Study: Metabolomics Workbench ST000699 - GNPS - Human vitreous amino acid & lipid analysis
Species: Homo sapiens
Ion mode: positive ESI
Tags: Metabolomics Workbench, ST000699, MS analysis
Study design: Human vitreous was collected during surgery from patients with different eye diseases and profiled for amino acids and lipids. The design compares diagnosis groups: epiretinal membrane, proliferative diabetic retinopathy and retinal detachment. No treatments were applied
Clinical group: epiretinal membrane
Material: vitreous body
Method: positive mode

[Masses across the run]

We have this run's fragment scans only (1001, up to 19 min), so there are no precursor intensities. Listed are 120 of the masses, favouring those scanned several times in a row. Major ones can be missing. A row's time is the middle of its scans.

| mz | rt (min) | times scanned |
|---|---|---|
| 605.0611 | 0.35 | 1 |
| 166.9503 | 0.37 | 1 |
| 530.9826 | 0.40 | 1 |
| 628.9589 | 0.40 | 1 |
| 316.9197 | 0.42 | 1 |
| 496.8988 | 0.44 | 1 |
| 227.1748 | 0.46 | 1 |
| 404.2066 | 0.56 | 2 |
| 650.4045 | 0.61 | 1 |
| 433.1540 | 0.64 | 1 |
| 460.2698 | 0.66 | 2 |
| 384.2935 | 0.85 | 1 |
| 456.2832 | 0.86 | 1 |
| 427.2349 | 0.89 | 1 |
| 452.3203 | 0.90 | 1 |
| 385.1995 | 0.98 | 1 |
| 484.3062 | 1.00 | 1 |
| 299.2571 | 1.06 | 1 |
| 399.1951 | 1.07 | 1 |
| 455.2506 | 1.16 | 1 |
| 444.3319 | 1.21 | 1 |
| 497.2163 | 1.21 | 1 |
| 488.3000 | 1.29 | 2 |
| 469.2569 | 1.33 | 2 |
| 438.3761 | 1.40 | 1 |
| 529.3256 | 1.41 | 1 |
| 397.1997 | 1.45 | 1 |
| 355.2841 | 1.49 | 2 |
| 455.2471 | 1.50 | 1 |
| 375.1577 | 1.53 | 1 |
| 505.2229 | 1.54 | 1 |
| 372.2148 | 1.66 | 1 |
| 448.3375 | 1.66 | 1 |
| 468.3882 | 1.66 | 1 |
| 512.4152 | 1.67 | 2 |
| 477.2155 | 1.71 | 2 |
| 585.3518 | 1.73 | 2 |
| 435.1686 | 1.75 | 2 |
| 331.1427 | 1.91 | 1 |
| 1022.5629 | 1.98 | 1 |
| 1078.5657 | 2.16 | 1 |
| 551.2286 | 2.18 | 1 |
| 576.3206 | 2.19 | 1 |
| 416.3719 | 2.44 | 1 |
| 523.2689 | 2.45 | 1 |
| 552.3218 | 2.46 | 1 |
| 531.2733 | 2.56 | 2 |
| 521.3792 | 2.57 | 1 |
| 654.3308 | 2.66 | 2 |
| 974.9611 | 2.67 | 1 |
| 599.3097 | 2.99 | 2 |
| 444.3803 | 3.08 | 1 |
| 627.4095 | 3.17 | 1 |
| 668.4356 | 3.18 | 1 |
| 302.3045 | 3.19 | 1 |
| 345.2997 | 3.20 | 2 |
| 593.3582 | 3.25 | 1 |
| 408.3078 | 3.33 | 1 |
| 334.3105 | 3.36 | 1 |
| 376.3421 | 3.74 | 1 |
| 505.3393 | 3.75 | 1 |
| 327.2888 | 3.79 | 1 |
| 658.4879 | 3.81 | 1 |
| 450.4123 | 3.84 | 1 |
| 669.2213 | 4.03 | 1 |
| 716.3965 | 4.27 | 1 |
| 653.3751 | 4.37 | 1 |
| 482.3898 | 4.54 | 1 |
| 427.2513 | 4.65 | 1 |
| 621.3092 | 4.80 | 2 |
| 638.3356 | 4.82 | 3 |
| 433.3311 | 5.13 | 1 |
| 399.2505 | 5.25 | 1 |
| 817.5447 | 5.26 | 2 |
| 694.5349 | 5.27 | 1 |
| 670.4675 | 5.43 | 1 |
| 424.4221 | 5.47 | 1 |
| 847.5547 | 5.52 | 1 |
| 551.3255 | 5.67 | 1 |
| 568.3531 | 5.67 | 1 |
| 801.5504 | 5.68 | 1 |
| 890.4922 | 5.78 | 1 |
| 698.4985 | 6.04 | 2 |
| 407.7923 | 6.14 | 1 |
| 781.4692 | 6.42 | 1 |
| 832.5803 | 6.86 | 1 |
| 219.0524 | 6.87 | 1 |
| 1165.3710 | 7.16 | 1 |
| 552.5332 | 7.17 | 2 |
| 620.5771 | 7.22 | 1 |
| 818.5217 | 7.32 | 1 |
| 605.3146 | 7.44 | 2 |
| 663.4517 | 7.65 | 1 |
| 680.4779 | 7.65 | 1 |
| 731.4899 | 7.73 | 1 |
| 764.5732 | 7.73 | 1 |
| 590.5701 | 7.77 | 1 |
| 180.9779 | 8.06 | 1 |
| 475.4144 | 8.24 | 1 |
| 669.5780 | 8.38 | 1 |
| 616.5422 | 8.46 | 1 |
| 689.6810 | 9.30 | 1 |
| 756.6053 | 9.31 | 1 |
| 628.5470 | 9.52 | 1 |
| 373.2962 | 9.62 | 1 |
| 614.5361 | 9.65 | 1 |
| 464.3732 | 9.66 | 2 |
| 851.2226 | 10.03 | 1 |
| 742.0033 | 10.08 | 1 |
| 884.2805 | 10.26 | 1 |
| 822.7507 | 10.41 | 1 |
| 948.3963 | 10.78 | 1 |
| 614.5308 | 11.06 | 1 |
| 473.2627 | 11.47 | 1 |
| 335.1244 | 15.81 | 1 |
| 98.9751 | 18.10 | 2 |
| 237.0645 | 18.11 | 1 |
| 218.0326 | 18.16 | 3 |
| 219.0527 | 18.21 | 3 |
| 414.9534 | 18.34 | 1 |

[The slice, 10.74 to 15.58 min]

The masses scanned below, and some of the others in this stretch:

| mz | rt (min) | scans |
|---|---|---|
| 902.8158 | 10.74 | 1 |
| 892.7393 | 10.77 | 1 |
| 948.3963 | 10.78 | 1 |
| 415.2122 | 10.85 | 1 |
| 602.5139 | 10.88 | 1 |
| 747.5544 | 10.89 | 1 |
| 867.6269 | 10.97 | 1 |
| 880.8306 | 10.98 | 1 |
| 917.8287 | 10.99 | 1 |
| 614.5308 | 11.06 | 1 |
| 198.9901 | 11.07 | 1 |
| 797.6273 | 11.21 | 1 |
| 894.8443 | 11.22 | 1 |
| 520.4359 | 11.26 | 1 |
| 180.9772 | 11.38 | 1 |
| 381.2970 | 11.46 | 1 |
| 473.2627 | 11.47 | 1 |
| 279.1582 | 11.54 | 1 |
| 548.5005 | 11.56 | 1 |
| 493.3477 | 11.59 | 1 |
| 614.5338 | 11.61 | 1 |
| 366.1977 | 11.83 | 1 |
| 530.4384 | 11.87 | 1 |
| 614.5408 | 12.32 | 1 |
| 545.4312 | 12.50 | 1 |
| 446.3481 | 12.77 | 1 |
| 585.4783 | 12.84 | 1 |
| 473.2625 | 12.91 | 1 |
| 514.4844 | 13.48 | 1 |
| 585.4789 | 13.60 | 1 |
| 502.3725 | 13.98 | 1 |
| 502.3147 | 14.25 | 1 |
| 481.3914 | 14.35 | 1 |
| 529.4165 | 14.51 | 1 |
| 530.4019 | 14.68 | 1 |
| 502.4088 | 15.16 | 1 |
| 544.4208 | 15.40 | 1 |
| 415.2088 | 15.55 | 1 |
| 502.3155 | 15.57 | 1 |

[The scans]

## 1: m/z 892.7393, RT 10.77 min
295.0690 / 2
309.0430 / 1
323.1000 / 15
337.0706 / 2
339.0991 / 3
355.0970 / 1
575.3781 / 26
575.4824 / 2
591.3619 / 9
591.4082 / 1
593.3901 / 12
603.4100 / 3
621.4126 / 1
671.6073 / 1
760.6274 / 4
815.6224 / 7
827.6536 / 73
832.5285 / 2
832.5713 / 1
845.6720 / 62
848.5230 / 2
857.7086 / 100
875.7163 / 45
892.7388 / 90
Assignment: Neutral losses: NH3 to 875.7163, H2O + NH3 to 857.7086.

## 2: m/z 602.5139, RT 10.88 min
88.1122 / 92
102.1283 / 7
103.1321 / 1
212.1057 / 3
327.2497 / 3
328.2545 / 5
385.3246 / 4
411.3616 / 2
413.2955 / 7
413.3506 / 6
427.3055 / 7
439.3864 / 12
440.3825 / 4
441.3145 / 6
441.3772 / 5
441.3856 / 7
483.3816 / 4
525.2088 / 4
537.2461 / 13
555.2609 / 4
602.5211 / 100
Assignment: Fragments with one fitting formula: 102.1283 C6H16N+, 88.1122 C5H14N+.

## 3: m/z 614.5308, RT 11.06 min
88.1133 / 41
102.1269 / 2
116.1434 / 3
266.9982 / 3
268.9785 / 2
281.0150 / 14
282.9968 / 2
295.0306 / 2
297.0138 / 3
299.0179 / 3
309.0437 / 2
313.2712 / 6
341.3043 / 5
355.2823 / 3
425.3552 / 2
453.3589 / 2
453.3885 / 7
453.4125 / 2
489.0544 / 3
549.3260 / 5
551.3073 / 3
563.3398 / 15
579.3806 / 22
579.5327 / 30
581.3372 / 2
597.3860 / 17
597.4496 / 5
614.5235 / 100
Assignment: Fragments with one fitting formula: 116.1434 C7H18N+, 102.1269 C6H16N+, 88.1133 C5H14N+.

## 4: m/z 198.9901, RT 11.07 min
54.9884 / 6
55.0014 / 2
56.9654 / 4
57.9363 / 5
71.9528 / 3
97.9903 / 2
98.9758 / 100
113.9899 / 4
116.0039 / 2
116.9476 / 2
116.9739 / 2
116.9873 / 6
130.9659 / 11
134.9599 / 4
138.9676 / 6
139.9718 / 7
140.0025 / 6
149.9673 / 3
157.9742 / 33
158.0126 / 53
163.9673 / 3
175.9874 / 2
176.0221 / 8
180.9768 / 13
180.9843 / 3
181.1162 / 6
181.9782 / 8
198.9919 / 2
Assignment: Likely inorganic or metal-containing ion.

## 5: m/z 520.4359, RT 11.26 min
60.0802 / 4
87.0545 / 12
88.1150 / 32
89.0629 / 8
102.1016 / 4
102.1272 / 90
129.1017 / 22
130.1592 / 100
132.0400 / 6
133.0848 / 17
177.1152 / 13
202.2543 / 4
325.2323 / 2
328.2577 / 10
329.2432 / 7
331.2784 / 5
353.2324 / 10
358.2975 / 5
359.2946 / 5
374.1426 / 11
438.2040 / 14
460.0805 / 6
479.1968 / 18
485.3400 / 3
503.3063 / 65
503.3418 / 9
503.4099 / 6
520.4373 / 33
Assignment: Fragments with one fitting formula: 130.1592 C8H20N+, 102.1272 C6H16N+, 87.0545 C3H7N2O+.

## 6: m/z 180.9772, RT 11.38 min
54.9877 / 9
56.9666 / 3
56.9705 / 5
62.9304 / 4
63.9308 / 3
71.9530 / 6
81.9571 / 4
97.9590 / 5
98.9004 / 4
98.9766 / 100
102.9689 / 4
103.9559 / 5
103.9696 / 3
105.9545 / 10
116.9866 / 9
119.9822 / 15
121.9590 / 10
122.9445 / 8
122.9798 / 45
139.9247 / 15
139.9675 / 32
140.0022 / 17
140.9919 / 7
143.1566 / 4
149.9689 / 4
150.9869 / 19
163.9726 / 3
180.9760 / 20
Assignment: Likely inorganic or metal-containing ion.

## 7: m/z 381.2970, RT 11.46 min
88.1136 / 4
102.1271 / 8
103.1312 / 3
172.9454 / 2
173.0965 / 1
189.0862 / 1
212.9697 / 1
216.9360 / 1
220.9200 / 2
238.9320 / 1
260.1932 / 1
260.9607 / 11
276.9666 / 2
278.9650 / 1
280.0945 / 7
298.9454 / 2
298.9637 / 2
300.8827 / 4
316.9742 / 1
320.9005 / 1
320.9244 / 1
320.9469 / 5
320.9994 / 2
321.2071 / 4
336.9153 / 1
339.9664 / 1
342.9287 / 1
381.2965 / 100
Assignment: Fragments with one fitting formula: 102.1271 C6H16N+, 88.1136 C5H14N+.

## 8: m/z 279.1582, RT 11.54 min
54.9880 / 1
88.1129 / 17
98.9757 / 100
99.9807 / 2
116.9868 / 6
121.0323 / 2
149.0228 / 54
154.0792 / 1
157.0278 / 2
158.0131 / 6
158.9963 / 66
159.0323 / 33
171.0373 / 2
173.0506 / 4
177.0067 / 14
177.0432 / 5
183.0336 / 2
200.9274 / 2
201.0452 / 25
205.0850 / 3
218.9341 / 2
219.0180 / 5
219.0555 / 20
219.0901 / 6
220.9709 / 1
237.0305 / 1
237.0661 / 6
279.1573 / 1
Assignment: Probably not a sample metabolite as such: calcium adduct ion, CaC10H27N2O4+.

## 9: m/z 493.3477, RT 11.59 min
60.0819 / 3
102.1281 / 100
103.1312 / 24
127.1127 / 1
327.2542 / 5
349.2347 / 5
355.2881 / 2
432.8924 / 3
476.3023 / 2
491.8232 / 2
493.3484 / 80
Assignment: Tentative composition C27H50NaO6+. This spectrum alone may not be enough to confirm it. Some main peaks are unassigned, so the spectrum may be mixed.

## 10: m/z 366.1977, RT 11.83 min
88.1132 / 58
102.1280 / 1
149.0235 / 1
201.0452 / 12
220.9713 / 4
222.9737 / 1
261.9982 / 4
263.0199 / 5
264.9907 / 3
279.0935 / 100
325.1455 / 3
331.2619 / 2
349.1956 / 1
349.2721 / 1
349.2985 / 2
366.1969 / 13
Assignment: Fragments with one fitting formula: 88.1132 C5H14N+. Ranked ion formulas (unconfirmed): C22H28N3S+ 0.12.

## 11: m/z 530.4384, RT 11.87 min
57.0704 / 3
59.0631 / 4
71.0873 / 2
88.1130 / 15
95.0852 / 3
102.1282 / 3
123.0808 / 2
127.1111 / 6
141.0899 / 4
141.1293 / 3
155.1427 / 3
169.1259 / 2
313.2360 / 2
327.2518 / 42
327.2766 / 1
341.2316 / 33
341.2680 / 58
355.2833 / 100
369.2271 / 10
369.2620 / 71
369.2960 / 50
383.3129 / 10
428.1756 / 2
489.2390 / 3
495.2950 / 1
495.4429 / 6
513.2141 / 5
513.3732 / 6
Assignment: Tentative composition C30H60NO6+.
Annotated peaks:
383.3129 = C23H43O4+
355.2833 = C21H39O4+
341.2680 = C20H37O4+
327.2518 = C19H35O4+
141.0899 = C8H13O2+
127.1111 = C8H15O+

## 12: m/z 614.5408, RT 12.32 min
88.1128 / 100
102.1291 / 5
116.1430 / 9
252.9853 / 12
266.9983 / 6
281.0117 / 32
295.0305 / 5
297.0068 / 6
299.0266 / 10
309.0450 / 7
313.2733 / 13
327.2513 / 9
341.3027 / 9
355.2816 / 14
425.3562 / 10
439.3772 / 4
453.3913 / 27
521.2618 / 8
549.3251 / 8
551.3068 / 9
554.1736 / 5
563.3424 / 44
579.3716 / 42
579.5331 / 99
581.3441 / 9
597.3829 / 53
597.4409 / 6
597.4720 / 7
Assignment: Fragments with one fitting formula: 116.1430 C7H18N+, 102.1291 C6H16N+, 88.1128 C5H14N+.

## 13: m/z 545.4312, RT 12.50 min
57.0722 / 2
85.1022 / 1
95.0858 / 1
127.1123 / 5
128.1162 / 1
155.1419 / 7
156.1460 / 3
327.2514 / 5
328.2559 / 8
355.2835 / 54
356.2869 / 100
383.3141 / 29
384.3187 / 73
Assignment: Ranked ion formulas (unconfirmed): C31H62O5P+ 0.18.

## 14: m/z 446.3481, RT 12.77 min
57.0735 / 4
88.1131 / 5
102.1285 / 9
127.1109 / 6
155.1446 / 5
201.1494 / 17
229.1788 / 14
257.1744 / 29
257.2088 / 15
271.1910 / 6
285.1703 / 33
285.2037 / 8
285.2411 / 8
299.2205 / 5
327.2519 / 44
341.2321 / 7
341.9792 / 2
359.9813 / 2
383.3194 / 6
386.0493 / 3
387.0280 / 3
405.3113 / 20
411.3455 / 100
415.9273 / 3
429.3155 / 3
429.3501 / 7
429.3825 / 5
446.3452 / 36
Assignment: Fragments with one fitting formula: 155.1446 C10H19O+, 102.1285 C6H16N+.

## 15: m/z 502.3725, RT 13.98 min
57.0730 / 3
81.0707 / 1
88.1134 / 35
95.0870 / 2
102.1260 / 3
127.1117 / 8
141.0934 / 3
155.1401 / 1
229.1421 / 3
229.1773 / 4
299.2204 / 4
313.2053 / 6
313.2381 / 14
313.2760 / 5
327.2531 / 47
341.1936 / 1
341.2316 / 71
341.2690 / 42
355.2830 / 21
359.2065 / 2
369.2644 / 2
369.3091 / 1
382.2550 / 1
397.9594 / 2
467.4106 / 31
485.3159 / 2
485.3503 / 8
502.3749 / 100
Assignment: Tentative composition C27H52NO7+.
Annotated peaks:
502.3749 = C27H52NO7+ (precursor)
485.3503 = C27H49O7+
355.2830 = C21H39O4+
341.2690 = C20H37O4+
341.2316 = C19H33O5+
327.2531 = C19H35O4+
313.2760 = C19H37O3+
313.2381 = C18H33O4+
299.2204 = C17H31O4+
127.1117 = C8H15O+

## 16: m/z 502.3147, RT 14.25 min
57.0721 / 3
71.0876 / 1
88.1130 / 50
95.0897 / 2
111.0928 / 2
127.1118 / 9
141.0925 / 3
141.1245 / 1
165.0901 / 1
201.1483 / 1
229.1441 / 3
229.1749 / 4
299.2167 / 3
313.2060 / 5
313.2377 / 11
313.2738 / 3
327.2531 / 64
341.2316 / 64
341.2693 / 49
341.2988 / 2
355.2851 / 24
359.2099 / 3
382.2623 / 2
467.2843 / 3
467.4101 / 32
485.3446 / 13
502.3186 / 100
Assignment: Fragments with one fitting formula: 88.1130 C5H14N+. Ranked ion formulas (unconfirmed): C29H44NO6+ 0.49.

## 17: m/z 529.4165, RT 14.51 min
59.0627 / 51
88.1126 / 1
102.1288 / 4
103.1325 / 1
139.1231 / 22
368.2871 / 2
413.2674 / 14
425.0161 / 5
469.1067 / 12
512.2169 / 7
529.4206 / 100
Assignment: Fragments with one fitting formula: 139.1231 C8H15N2+, 102.1288 C6H16N+.

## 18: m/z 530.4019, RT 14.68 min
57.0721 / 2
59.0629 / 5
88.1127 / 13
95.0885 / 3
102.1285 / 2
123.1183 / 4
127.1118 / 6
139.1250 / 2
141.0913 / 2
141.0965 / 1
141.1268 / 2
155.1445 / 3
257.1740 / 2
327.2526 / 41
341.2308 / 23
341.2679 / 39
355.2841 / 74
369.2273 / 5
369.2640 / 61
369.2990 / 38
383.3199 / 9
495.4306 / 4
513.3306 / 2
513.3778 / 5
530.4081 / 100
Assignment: Tentative composition C29H56NO7+.
Annotated peaks:
530.4081 = C29H56NO7+ (precursor)
513.3778 = C29H53O7+
369.2990 = C22H41O4+
369.2640 = C21H37O5+
355.2841 = C21H39O4+
341.2679 = C20H37O4+
341.2308 = C19H33O5+
327.2526 = C19H35O4+
155.1445 = C10H19O+
127.1118 = C8H15O+
123.1183 = C9H15+

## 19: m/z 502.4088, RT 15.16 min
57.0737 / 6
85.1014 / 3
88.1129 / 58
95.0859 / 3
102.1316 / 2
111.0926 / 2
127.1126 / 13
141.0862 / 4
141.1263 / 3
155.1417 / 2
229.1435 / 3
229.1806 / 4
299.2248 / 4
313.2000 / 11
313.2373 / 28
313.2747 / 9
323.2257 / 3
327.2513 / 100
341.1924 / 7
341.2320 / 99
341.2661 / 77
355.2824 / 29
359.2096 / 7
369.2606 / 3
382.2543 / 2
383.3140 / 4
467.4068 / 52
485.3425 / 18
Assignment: Fragments with one fitting formula: 88.1129 C5H14N+. Ranked ion formulas (unconfirmed): C28H56NO6+ 0.42.

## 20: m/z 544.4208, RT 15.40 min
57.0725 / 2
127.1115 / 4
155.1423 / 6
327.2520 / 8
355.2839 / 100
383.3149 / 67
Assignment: Tentative composition C30H58NO7+.
Annotated peaks:
383.3149 = C23H43O4+
355.2839 = C21H39O4+
327.2520 = C19H35O4+
155.1423 = C10H19O+

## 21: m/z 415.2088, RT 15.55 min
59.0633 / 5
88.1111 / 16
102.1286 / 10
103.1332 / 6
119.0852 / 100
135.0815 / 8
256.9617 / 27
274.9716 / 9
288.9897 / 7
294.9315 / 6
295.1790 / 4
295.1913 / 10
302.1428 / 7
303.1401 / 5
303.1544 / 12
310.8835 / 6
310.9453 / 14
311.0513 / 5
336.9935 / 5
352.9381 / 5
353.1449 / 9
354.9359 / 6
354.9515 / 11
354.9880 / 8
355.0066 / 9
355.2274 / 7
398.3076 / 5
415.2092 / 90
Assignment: Fragments with one fitting formula: 135.0815 C9H11O+, 102.1286 C6H16N+, 88.1111 C5H14N+.

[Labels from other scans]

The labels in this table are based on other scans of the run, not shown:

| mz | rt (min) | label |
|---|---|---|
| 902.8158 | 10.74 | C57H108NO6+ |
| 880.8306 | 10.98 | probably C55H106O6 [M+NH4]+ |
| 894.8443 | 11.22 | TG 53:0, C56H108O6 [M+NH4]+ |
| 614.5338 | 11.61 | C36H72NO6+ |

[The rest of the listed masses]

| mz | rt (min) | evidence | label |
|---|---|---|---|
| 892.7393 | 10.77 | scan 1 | unknown |
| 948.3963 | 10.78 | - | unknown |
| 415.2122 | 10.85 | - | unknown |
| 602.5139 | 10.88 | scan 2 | unknown |
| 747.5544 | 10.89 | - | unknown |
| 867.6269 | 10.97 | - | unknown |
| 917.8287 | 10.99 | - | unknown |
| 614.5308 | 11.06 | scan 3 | unknown |
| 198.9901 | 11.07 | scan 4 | probably an inorganic or metal-containing ion |
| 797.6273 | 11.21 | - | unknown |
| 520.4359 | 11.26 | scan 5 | unknown |
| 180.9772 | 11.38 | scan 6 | probably an inorganic or metal-containing ion |
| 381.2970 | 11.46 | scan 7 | unknown |
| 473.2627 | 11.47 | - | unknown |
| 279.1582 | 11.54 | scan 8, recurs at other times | probably a calcium adduct ion (perhaps background, or a peak's tail) |
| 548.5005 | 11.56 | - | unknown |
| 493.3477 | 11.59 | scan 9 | tentatively C27H50NaO6+ (the spectrum may be mixed) |
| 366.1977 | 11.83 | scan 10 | unknown |
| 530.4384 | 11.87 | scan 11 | tentatively C30H60NO6+ |
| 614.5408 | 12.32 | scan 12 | unknown |
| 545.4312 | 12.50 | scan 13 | unknown |
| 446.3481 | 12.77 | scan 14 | unknown |
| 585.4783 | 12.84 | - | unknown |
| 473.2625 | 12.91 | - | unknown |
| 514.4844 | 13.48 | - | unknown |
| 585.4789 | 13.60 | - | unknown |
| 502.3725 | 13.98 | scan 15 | tentatively C27H52NO7+ |
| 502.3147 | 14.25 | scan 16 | unknown |
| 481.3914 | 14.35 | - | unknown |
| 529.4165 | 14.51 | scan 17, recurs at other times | unknown (perhaps background, or a peak's tail) |
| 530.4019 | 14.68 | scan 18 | tentatively C29H56NO7+ |
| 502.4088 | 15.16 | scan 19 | unknown |
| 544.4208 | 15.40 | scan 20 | tentatively C30H58NO7+ |
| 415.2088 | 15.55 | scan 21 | unknown |
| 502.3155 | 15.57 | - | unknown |